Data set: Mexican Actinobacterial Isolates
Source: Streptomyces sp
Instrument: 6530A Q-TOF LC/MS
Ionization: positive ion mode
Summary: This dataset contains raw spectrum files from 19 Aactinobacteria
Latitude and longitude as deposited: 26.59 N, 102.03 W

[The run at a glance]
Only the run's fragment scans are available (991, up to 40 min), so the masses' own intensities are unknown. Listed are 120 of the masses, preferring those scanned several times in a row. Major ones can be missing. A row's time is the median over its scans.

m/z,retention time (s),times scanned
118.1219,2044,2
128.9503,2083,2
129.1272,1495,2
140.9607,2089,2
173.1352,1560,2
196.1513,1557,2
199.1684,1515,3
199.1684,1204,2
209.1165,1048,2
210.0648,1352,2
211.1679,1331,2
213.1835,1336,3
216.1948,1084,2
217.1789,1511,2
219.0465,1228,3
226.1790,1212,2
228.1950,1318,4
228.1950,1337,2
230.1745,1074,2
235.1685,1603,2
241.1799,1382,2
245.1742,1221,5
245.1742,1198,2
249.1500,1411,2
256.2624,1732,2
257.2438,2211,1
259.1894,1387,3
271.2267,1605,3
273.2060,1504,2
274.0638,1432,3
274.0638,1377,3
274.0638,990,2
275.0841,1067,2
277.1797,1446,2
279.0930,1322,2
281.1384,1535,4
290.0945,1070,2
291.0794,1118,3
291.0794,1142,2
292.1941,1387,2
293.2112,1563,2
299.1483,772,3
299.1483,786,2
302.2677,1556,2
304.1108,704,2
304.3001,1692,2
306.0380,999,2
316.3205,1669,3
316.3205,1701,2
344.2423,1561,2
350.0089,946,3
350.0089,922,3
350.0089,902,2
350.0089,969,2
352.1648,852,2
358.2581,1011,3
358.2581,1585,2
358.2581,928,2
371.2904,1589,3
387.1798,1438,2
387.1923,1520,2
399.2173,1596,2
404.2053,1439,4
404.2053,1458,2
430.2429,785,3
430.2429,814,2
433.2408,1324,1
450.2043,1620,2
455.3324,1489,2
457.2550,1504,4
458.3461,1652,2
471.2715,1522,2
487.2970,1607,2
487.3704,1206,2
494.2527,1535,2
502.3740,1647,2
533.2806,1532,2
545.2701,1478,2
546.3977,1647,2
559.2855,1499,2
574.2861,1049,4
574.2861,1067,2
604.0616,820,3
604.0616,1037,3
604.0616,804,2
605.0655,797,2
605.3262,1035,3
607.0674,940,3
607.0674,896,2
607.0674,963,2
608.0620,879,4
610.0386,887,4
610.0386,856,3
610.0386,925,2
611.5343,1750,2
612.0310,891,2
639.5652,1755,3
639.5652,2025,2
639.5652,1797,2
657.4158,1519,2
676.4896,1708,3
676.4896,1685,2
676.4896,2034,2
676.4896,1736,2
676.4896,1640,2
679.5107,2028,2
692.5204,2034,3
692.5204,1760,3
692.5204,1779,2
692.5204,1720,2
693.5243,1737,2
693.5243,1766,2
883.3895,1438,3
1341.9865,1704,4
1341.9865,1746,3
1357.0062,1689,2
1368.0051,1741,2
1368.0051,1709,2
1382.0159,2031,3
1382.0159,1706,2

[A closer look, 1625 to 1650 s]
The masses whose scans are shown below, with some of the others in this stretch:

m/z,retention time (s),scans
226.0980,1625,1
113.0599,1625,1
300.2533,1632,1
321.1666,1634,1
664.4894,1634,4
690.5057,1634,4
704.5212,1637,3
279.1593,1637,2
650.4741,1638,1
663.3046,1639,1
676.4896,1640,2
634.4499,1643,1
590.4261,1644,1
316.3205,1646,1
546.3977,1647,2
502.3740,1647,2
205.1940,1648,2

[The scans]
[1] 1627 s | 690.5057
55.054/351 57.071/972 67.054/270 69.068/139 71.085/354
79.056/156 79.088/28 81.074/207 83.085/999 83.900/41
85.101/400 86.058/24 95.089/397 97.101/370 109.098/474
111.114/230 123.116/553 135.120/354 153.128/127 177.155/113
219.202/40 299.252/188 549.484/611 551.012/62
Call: Lipid: PE 32:1 (C37H72NO8P, [M+H]+).
Peak formulas, by exact mass:
  549.484: C35H65O4+
  153.128: C10H17O+
  123.116: C9H15+
  97.101: C7H13+
  85.101: C6H13+
  83.085: C6H11+
  79.056: C6H7+
  71.085: C5H11+
  69.068: C5H9+
  67.054: C5H7+
  57.071: C4H9+
  55.054: C4H7+

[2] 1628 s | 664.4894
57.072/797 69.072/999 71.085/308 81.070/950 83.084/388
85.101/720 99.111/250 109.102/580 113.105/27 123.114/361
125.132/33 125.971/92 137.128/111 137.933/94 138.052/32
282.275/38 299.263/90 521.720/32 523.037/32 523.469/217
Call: The ion is C35H71NO8P+. Likely class: Glycerophospholipids.
Peak formulas, by exact mass:
  523.469: C33H63O4+
  109.102: C8H13+
  85.101: C6H13+
  83.084: C6H11+
  81.070: C6H9+
  71.085: C5H11+

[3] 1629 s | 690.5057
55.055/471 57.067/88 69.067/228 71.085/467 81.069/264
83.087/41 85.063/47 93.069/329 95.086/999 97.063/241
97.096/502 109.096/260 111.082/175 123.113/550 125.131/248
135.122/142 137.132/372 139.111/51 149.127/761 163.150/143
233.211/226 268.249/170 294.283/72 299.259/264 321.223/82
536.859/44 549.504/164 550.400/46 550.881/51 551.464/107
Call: Likely formula C37H69O8P ([M+NH4]+, ion C37H73NO8P+). Likely class: Glycerophospholipids.
Peak formulas, by exact mass:
  549.504: C32H70O4P+
  299.259: C18H35O3+
  233.211: C13H29O3+
  139.111: C9H15O+
  137.132: C10H17+
  125.131: C9H17+
  111.082: C7H11O+
  97.063: C6H9O+
  95.086: C7H11+
  93.069: C7H9+
  85.063: C5H9O+
  83.087: C6H11+
  81.069: C6H9+
  71.085: C5H11+
  55.055: C4H7+

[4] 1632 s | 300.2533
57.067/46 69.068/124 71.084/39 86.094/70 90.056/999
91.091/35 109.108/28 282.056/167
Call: Likely formula C17H33NO3 ([M+H]+, ion C17H34NO3+). Likely class: Carboxylic acids and derivatives.
Possible structures for C17H33NO3 [M+H]+ (probability):
  2-[methyl(tetradecanoyl)amino]acetic acid, CCCCCCCCCCCCCC(=O)N(C)CC(=O)O: 22%
  other: 78%
Peak formulas, by exact mass:
  90.056: C3H8NO2+
  69.068: C5H9+

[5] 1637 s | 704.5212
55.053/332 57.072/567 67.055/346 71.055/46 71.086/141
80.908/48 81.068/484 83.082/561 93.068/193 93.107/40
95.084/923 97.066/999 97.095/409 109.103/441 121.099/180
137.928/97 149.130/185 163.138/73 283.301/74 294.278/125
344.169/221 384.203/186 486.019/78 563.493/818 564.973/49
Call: Likely the lipid PE 33:1 (C38H74NO8P, [M+H]+).
Peak formulas, by exact mass:
  294.278: C19H36NO+
  283.301: C19H39O+
  121.099: C9H13+
  97.066: C6H9O+
  95.084: C7H11+
  93.068: C7H9+
  81.068: C6H9+
  71.086: C5H11+
  67.055: C5H7+
  55.053: C4H7+

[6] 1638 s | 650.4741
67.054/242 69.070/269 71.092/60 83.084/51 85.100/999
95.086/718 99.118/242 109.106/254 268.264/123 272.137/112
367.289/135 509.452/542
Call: PE 29:0, C34H68NO8P, [M+H]+; phosphatidylethanolamine by its class-specific fragments.
Peak formulas, by exact mass:
  509.452: C32H61O4+
  268.264: C17H34NO+
  99.118: C7H15+
  95.086: C7H11+
  85.100: C6H13+
  83.084: C6H11+
  69.070: C5H9+
  67.054: C5H7+

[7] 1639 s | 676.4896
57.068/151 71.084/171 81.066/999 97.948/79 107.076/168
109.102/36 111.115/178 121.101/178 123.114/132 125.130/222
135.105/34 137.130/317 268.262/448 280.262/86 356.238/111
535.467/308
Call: Lipid: PE 31:1 (C36H70NO8P, [M+H]+).
Peak formulas, by exact mass:
  535.467: C34H63O4+
  280.262: C18H34NO+
  268.262: C17H34NO+
  121.101: C9H13+
  71.084: C5H11+
  57.068: C4H9+

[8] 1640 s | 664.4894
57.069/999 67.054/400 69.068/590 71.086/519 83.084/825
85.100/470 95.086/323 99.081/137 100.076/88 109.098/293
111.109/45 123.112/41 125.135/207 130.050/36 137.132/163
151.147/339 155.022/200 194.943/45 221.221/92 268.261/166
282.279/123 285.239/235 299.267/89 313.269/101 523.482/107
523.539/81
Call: Likely the lipid PE 30:0 (C35H70NO8P, [M+H]+).
Peak formulas, by exact mass:
  285.239: C17H33O3+
  282.279: C18H36NO+
  268.261: C17H34NO+
  151.147: C11H19+
  137.132: C10H17+
  100.076: C5H10NO+
  99.081: C6H11O+
  95.086: C7H11+
  85.100: C6H13+
  83.084: C6H11+
  71.086: C5H11+
  69.068: C5H9+
  67.054: C5H7+
  57.069: C4H9+

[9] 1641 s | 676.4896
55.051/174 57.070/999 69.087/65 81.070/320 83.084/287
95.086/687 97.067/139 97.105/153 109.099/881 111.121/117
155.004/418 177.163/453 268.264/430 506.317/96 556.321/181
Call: Tentative composition C36H71NO8P+. Likely class: Glycerophospholipids. This scan alone may not settle the call.
Peak formulas, by exact mass:
  506.317: C25H49NO7P+
  268.264: C17H34NO+
  177.163: C13H21+
  109.099: C8H13+
  95.086: C7H11+
  83.084: C6H11+
  81.070: C6H9+
  57.070: C4H9+

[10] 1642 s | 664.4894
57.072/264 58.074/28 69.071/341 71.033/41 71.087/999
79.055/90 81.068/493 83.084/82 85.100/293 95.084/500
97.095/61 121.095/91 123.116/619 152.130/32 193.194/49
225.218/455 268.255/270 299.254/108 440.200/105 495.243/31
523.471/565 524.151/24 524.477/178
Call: PE 30:0, C35H70NO8P, [M+H]+; phosphatidylethanolamine by its class-specific fragments.
Peak formulas, by exact mass:
  523.471: C33H63O4+
  299.254: C18H35O3+
  193.194: C14H25+
  123.116: C9H15+
  95.084: C7H11+
  85.100: C6H13+
  83.084: C6H11+
  81.068: C6H9+
  79.055: C6H7+
  71.087: C5H11+
  69.071: C5H9+

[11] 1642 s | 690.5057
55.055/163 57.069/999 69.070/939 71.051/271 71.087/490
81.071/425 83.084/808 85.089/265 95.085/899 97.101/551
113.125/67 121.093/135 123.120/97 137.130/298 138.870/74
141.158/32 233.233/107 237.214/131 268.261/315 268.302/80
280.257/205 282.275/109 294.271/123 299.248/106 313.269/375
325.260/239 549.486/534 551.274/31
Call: Level 3: PE 32:1 | C37H72NO8P | [M+H]+.
Peak formulas, by exact mass:
  549.486: C35H65O4+
  282.275: C18H36NO+
  268.302: C18H38N+
  268.261: C17H34NO+
  97.101: C7H13+
  95.085: C7H11+
  83.084: C6H11+
  81.071: C6H9+
  71.087: C5H11+
  71.051: C4H7O+
  69.070: C5H9+
  57.069: C4H9+
  55.055: C4H7+

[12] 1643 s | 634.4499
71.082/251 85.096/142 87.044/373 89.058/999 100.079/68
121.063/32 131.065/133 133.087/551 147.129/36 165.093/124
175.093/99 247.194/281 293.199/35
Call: The ion is C33H64NO10+.
Peak formulas, by exact mass:
  133.087: C6H13O3+
  89.058: C4H9O2+
  87.044: C4H7O2+

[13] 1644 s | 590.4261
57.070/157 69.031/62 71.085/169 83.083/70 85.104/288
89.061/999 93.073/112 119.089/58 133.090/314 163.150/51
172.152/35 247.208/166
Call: Tentative composition C31H60NO9+.
Peak formulas, by exact mass:
  247.208: C17H27O+
  71.085: C5H11+
  57.070: C4H9+

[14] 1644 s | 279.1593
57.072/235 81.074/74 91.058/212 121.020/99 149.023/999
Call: Likely formula C16H22O4 ([M+H]+, ion C16H23O4+). Likely class: Benzene and substituted derivatives.
Possible structures for C16H22O4 [M+H]+ (probability):
  Dibutyl phthalate, CCCCOC(=O)c1ccccc1C(=O)OCCCC: 26%
  Diisobutyl phthalate, CC(C)COC(=O)c1ccccc1C(=O)OCC(C)C: 11%
  MEHP, CCCCC(CC)COC(=O)c1ccccc1C(=O)O: 3%
  other: 60%
Peak formulas, by exact mass:
  149.023: C8H5O3+

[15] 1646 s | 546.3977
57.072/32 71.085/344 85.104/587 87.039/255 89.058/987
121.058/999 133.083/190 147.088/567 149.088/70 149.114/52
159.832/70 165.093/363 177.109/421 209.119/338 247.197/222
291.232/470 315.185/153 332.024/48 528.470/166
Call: Tentative composition C29H56NO8+.
Peak formulas, by exact mass:
  291.232: C19H31O2+
  209.119: C12H17O3+
  165.093: C10H13O2+
  71.085: C5H11+

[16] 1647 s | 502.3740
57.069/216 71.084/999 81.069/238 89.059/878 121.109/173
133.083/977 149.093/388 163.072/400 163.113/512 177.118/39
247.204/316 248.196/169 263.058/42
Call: Likely formula C27H48O7 ([M+NH4]+, ion C27H52NO7+).
Possible structures for C27H48O7 [M+NH4]+ (probability):
  CCCCCCCCCc1ccc(OCCOCCOCCOCCOCCOCCO)cc1: 46%
  CCCCCCCCCc1ccccc1OCCOCCOCCOCCOCCOCCO: 12%
  other: 42%
Peak formulas, by exact mass:
  247.204: C17H27O+
  163.113: C11H15O+
  81.069: C6H9+
  71.084: C5H11+
  57.069: C4H9+

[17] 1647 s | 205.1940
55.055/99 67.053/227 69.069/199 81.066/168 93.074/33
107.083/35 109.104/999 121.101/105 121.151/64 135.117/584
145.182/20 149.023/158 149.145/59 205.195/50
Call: The ion is C15H25+. Some main peaks are unassigned, so the spectrum may be mixed.

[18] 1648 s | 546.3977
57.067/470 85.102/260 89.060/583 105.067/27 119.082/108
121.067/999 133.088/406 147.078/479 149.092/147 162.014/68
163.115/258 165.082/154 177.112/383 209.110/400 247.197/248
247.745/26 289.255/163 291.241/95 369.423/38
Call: Tentative composition C29H56NO8+. Some main peaks are unassigned, so the spectrum may be mixed.

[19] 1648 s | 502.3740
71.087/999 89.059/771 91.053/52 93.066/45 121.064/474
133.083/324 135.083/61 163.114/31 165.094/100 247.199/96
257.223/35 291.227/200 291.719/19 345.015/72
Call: Likely formula C27H48O7 ([M+NH4]+, ion C27H52NO7+).
Possible structures for C27H48O7 [M+NH4]+ (probability):
  CCCCCCCCCc1ccc(OCCOCCOCCOCCOCCOCCO)cc1: 47%
  CCCCCCC(C)(C)c1ccc(OCCOCCOCCOCCOCCOCCO)cc1: 6%
  CCCCCCCCCc1ccccc1OCCOCCOCCOCCOCCOCCO: 3%
  other: 44%
Peak formulas, by exact mass:
  121.064: C8H9O+
  91.053: C7H7+
  71.087: C5H11+

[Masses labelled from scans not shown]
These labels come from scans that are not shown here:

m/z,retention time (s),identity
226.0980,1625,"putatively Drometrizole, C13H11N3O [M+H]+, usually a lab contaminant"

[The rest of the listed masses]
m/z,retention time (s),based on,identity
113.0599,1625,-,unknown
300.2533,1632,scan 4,probably C17H33NO3 [M+H]+
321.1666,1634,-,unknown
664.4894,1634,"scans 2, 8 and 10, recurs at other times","likely PE 30:0, C35H70NO8P [M+H]+ (perhaps background, or a peak's tail)"
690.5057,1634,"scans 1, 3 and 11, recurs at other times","PE 32:1, C37H72NO8P [M+H]+ (perhaps background, or a peak's tail)"
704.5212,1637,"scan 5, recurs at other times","likely PE 33:1, C38H74NO8P [M+H]+ (perhaps background, or a peak's tail)"
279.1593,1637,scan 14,probably C16H22O4 [M+H]+
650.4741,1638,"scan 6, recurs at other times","PE 29:0, C34H68NO8P [M+H]+ (perhaps background, or a peak's tail)"
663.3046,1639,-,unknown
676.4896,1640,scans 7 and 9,"PE 31:1, C36H70NO8P [M+H]+"
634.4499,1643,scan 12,"C33H64NO10+, in a PEG-type series, so probably a contaminant"
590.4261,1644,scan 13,"tentatively C31H60NO9+, in a PEG-type series, so probably a contaminant"
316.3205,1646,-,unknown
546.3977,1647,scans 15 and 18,"tentatively C29H56NO8+, in a PEG-type series, so probably a contaminant"
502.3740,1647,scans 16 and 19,"probably C27H48O7 [M+NH4]+, in a PEG-type series, so probably a contaminant"
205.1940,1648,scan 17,probably C15H25+ (the spectrum may be mixed)